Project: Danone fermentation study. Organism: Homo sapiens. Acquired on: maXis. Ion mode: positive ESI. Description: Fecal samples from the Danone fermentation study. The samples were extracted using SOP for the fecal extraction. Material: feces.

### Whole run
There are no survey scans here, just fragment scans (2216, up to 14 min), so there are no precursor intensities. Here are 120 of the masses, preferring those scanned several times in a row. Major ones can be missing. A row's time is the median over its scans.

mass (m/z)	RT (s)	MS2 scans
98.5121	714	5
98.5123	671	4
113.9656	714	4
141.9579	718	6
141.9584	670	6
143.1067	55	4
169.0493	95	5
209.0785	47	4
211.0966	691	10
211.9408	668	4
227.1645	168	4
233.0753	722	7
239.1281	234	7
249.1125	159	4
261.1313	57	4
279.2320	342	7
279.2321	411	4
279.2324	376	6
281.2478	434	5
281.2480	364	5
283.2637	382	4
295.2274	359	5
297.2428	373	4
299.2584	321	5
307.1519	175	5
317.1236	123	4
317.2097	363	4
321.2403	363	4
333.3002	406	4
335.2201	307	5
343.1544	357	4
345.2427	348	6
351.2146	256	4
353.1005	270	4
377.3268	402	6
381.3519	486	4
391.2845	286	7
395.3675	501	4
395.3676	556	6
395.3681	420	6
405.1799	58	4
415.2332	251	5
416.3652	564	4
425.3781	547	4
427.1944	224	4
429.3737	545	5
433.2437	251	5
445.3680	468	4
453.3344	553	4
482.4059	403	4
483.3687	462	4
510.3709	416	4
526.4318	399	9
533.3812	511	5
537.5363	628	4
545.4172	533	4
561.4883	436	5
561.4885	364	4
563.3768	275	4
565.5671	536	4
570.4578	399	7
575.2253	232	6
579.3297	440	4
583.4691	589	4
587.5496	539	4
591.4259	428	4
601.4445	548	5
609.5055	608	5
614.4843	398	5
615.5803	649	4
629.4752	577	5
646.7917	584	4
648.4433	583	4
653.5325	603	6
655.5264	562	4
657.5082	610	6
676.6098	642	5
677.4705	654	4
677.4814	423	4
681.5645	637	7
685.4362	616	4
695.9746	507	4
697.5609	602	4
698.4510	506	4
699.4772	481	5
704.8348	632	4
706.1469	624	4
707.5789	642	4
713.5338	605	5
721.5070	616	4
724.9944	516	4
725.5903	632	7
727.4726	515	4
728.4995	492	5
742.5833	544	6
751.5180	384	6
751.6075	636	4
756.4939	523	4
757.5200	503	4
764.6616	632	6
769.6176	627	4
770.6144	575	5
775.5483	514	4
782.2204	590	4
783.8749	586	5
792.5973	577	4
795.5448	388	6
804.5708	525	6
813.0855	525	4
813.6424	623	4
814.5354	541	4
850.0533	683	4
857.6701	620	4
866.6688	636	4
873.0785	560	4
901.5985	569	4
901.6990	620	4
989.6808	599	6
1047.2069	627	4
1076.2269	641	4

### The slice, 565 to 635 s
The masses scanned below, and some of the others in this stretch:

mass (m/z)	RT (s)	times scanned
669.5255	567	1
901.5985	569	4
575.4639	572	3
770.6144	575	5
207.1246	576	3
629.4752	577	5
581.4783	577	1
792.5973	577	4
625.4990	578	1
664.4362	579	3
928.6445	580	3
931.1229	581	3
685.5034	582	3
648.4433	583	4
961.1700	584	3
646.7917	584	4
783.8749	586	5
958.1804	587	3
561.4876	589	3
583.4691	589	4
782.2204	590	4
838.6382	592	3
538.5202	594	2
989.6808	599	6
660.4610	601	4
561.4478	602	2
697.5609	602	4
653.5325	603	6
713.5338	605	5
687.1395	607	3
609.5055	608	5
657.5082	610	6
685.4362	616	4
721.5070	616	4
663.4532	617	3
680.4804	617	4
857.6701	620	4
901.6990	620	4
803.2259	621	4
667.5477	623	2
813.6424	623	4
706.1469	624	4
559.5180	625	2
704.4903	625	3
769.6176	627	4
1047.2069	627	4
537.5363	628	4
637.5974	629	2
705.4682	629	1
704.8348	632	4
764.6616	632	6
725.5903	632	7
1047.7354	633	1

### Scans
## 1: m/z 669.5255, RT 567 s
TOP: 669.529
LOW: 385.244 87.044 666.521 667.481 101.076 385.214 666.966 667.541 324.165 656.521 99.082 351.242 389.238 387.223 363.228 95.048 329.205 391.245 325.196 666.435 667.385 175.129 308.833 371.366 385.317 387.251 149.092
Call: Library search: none. No formula scored well. Low-mass fragments fit 149.092 C5H13N2O3+, 87.044 C4H7O2+.

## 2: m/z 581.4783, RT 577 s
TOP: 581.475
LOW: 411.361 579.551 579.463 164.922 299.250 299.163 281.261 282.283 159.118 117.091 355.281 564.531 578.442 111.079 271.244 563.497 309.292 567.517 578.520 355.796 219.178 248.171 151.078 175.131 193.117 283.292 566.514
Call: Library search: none. No formula scored well. Low-mass fragments fit 159.118 C12H15+.

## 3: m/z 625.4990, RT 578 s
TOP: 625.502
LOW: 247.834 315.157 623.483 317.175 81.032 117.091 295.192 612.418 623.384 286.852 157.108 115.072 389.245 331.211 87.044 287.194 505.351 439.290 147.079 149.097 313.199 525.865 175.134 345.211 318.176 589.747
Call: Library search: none. No formula scored well. Low-mass fragments fit 157.108 C6H13N4O+, 117.091 C6H13O2+, 87.044 C4H7O2+.

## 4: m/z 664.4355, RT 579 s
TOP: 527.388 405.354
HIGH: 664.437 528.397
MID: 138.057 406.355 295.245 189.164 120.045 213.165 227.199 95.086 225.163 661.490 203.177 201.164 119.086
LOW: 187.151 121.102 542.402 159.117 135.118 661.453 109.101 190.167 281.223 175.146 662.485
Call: C44H58NO4+; most likely C44H57NO4 as [M+H]+. No structure assigned. Estimated probability 0.88.
Fragment ions:
- 95.086: C7H11+
- 109.101: C8H13+
- 119.086: C9H11+
- 120.045: C7H6NO+
- 121.102: C9H13+
- 159.117: C12H15+
- 189.164: C14H21+
- 201.164: C15H21+
- 225.163: C17H21+
- 527.388: C37H51O2+
- 528.397: C37H52O2+•
- 542.402: C37H52NO2+
- 664.437: C44H58NO4+ (precursor)
Ranked candidates:
- Zucchini factor B, CC1(COC(=O)c2ccccc2)CCC2(C)CCC3(C)C4=CCC5C(C)(CCC(OC(=O)c6ccc(N)cc6)C5(C)C)C4=CCC3(C)C2C1 as [M+H]+ (0.50)
- 7-Epizucchini factor A, CC1(COC(=O)c2ccccc2)CCC2(C)CCC3(C)C4=C(CCC3(C)C2C1)C1(C)CCC(OC(=O)c2ccc(N)cc2)C(C)(C)C1CC4O as [M+H-H2O]+ (0.05)
- other (0.45)

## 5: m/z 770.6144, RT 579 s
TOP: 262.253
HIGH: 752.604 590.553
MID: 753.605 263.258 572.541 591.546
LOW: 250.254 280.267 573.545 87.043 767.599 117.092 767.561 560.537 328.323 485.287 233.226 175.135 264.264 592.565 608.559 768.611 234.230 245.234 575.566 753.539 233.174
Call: [M+H]+ of HexCer 38:2;O3, C44H83NO9. Estimated probability 0.95.
Fragment ions:
- 87.043: C4H7O2+
- 233.226: C17H29+
- 250.254: C17H32N+
- 262.253: C18H32N+
- 328.323: C20H42NO2+
- 572.541: C38H70NO2+
- 590.553: C38H72NO3+
- 752.604: C44H82NO8+ loss of H2O

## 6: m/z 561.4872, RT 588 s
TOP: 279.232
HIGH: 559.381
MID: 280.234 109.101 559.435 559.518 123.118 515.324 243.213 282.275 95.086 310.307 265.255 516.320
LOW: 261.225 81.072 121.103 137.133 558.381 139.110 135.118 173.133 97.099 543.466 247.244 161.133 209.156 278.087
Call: The ion is C36H65O4+. A better scan would help confirm this.

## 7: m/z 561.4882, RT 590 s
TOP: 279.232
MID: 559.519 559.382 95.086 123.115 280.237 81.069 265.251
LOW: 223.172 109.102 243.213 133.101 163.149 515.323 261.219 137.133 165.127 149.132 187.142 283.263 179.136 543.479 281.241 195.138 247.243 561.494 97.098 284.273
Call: The ion is C36H65O4+. Estimated probability 0.94. Likely class: Fatty Acyls.
Fragment ions:
- 81.069: C6H9+
- 95.086: C7H11+
- 109.102: C8H13+
- 133.101: C10H13+
- 137.133: C10H17+
- 149.132: C11H17+
- 163.149: C12H19+
- 165.127: C11H17O+
- 279.232: C18H31O2+
- 283.263: C18H35O2+
- 543.479: C36H63O3+ loss of H2O
- 561.494: C36H65O4+ (precursor)

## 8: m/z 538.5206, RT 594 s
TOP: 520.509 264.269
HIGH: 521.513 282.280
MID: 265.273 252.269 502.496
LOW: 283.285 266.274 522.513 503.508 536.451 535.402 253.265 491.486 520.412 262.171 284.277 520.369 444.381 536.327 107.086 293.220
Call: Level 3: Cer 18:1;O2/16:0 | C34H67NO3 | [M+H]+.
Fragment ions:
- 252.269: C17H34N+
- 264.269: C18H34N+
- 282.280: C18H36NO+
- 502.496: C34H64NO+ loss of 2 H2O
- 520.509: C34H66NO2+ loss of H2O

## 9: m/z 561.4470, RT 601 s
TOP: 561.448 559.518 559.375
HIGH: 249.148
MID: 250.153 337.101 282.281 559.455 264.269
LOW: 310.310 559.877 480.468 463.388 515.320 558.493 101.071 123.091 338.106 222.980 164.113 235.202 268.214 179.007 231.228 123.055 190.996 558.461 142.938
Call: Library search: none. No formula scored well. Low-mass fragments fit 123.091 C7H11N2+, 101.071 C4H9N2O+.

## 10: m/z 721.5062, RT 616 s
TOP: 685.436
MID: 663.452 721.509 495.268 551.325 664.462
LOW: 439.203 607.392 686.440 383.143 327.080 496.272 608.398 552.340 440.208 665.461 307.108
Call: Ion formula probably C44H70N2O4P+. Another ion of the same compound would help confirm this. Some main peaks are unassigned, so the spectrum may be mixed.

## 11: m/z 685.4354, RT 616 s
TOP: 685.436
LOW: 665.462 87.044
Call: Ion formula probably C42H63NaO4P+. Another ion of the same compound would help confirm this.

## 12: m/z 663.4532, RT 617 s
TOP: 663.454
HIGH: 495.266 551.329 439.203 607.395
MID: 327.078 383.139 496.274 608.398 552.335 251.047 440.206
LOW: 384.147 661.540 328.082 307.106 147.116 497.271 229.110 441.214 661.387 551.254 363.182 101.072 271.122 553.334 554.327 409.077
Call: [M+H]+, C42H63O4P, CC(C)(C)c1ccc(OP(=O)(Oc2ccc(C(C)(C)C)cc2C(C)(C)C)Oc2ccc(C(C)(C)C)cc2C(C)(C)C)c(C(C)(C)C)c1, Tris(2,4-di-tert-butylphenyl)phosphate [level 2].
Fragment ions:
- 327.078: C18H16O4P+
- 383.139: C22H24O4P+
- 439.203: C26H32O4P+
- 495.266: C30H40O4P+
- 496.274: C30H41O4P+•
- 551.329: C34H48O4P+
- 608.398: C38H57O4P+•
- 663.454: C42H64O4P+ (precursor)

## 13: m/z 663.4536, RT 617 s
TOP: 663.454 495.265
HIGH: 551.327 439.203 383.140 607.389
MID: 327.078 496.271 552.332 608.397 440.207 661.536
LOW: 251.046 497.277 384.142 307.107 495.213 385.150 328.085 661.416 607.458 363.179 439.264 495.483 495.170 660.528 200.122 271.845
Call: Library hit: Tris(2,4-di-tert-butylphenyl)phosphate; C42H63O4P; [M+H]+; c1c(C(C)(C)C)ccc(OP(=O)(Oc2ccc(C(C)(C)C)cc2C(C)(C)C)Oc2ccc(C(C)(C)C)cc2C(C)(C)C)c1C(C)(C)C.
Fragment ions:
- 327.078: C18H16O4P+
- 383.140: C22H24O4P+
- 439.203: C26H32O4P+
- 495.265: C30H40O4P+
- 551.327: C34H48O4P+
- 607.389: C38H56O4P+ loss of C4H8
- 608.397: C38H57O4P+•
- 663.454: C42H64O4P+ (precursor)

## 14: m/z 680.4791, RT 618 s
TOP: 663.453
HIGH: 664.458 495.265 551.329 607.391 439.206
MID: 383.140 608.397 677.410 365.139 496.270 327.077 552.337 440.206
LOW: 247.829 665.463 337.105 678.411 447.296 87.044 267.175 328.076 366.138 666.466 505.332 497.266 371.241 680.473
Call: Elutes with scan 12, and the two masses fit one molecule, C42H63O4P, as [M+H]+ there and [M+NH4]+ here. [M+NH4]+ of C42H63O4P, probably Tris(2,4-di-tert-butylphenyl)phosphate, CC(C)(C)c1ccc(OP(=O)(Oc2ccc(C(C)(C)C)cc2C(C)(C)C)Oc2ccc(C(C)(C)C)cc2C(C)(C)C)c(C(C)(C)C)c1. Estimated probability 0.76. Likely class: Organic phosphoric acids and derivatives.
Fragment ions:
- 267.175: C19H23O+
- 327.077: C18H16O4P+
- 383.140: C22H24O4P+
- 439.206: C26H32O4P+
- 495.265: C30H40O4P+
- 551.329: C34H48O4P+
- 552.337: C34H49O4P+•
- 607.391: C38H56O4P+ loss of C4H11N
- 608.397: C38H57O4P+•
- 663.453: C42H64O4P+ loss of NH3
- 680.473: C42H67NO4P+ (precursor)
Ranked candidates for C42H63O4P [M+NH4]+:
- Tris(2,4-di-tert-butylphenyl)phosphate, CC(C)(C)c1ccc(OP(=O)(Oc2ccc(C(C)(C)C)cc2C(C)(C)C)Oc2ccc(C(C)(C)C)cc2C(C)(C)C)c(C(C)(C)C)c1 (0.76)
- other (0.24)

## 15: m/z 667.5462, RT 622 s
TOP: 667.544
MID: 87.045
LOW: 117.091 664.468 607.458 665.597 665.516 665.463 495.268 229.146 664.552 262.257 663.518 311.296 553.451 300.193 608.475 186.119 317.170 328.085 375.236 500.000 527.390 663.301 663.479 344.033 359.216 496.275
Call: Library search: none. No formula scored well. Precursor loses C3H9N to 608.475. Low-mass fragments fit 117.091 C6H13O2+.

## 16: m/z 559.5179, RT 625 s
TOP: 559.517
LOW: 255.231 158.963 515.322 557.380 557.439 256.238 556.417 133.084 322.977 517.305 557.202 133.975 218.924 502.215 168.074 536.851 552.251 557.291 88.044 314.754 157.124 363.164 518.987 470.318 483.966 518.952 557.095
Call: The ion is C34H68N2NaO2+. Another ion of the same compound would help confirm this.

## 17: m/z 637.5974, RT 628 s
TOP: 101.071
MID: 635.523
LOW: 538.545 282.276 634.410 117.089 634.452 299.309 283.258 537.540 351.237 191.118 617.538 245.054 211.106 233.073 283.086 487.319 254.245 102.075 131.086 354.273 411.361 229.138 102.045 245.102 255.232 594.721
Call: Likely inorganic or metal-containing ion. A better scan would help confirm this. Estimated probability 0.56.

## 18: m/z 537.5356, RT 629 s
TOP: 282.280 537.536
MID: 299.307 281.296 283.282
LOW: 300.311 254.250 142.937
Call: [M+H]+ of C34H68N2O2; a weak lead is N-[2-(hexadecanoylamino)ethyl]hexadecanamide, CCCCCCCCCCCCCCCC(=O)NCCNC(=O)CCCCCCCCCCCCCCC or something close to it. Estimated probability 0.68.
Fragment ions:
- 281.296: C18H37N2+
- 282.280: C18H36NO+
- 299.307: C18H39N2O+
- 537.536: C34H69N2O2+ (precursor)

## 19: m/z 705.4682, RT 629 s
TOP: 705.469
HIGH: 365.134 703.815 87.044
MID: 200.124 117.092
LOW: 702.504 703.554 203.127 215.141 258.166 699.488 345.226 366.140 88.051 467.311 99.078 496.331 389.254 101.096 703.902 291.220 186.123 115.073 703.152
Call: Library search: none. No formula scored well. Low-mass fragments fit 101.096 C6H13O+, 87.044 C4H7O2+.

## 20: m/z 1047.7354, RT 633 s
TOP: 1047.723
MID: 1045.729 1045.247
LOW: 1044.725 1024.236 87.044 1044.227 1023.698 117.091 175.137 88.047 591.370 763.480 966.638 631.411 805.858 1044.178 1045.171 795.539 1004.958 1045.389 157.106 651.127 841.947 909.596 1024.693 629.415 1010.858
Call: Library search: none. No formula scored well. Low-mass fragments fit 117.091 C6H13O2+, 87.044 C4H7O2+.

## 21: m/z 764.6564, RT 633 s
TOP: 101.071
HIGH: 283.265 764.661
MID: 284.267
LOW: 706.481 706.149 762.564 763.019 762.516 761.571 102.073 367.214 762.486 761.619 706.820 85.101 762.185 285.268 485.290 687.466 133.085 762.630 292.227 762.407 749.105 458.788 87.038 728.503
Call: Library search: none. No formula scored well. Low-mass fragments fit 101.071 C4H9N2O+, 85.101 C6H13+.

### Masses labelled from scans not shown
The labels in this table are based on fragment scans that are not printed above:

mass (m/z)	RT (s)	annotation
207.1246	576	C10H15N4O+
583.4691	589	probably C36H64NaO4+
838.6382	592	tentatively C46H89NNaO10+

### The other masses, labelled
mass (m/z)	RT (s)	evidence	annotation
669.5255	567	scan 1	unassigned
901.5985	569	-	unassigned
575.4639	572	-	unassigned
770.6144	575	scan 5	HexCer 38:2;O3, C44H83NO9 [M+H]+
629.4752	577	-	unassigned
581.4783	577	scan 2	unassigned
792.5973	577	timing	probably [M+Na]+ of the molecule that gives 770.6144 (HexCer 38:2;O3)
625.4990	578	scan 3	unassigned
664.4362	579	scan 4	probably C44H57NO4 [M+H]+
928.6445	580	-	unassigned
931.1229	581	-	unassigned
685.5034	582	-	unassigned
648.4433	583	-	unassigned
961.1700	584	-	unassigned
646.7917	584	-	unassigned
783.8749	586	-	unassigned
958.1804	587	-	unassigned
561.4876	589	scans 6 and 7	probably C36H65O4+
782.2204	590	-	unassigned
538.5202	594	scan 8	Cer 18:1;O2/16:0, C34H67NO3 [M+H]+
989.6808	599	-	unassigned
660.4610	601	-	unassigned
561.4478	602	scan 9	unassigned
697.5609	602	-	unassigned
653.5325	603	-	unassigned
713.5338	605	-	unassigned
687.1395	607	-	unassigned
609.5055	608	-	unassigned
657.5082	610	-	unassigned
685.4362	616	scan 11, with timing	probably [M+Na]+ of the molecule that gives 663.4532 (putatively Tris(2,4-di-tert-butylphenyl)phosphate), usually a lab contaminant
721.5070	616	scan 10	tentatively C44H70N2O4P+ (the spectrum may be mixed)
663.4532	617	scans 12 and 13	putatively Tris(2,4-di-tert-butylphenyl)phosphate, C42H63O4P [M+H]+, usually a lab contaminant
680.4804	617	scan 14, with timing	probably [M+NH4]+ of the molecule that gives 663.4532 (putatively Tris(2,4-di-tert-butylphenyl)phosphate), usually a lab contaminant
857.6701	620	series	probably an ethoxylated polymer, one of a series with steps of C2H4O
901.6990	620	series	probably an ethoxylated polymer, one of a series with steps of C2H4O
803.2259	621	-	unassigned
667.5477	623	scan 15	unassigned
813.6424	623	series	probably an ethoxylated polymer, one of a series with steps of C2H4O
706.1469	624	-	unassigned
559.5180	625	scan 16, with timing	probably [M+Na]+ of the molecule that gives 537.5363 (tentatively N-[2-(hexadecanoylamino)ethyl]hexadecanamide or an isomer), usually a lab contaminant
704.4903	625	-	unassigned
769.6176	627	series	probably an ethoxylated polymer, one of a series with steps of C2H4O
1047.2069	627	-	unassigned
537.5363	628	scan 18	tentatively N-[2-(hexadecanoylamino)ethyl]hexadecanamide or an isomer, C34H68N2O2 [M+H]+, usually a lab contaminant
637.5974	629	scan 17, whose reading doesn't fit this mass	unassigned
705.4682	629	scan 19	unassigned
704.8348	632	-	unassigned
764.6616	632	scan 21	unassigned
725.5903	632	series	probably an ethoxylated polymer, one of a series with steps of C2H4O
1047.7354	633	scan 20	unassigned

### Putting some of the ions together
- At 575 s, 2 masses probably come from one molecule, HexCer 38:2;O3 (C44H83NO9): 770.6144 [M+H]+ and 792.5973 [M+Na]+.
- At 617 s, 3 masses probably come from one molecule, putatively Tris(2,4-di-tert-butylphenyl)phosphate (C42H63O4P), usually a lab contaminant: 663.4532 [M+H]+, 685.4362 [M+Na]+ and 680.4804 [M+NH4]+.
- At 628 s, 2 masses probably come from one molecule, tentatively N-[2-(hexadecanoylamino)ethyl]hexadecanamide or an isomer (C34H68N2O2), usually a lab contaminant: 537.5363 [M+H]+ and 559.5180 [M+Na]+.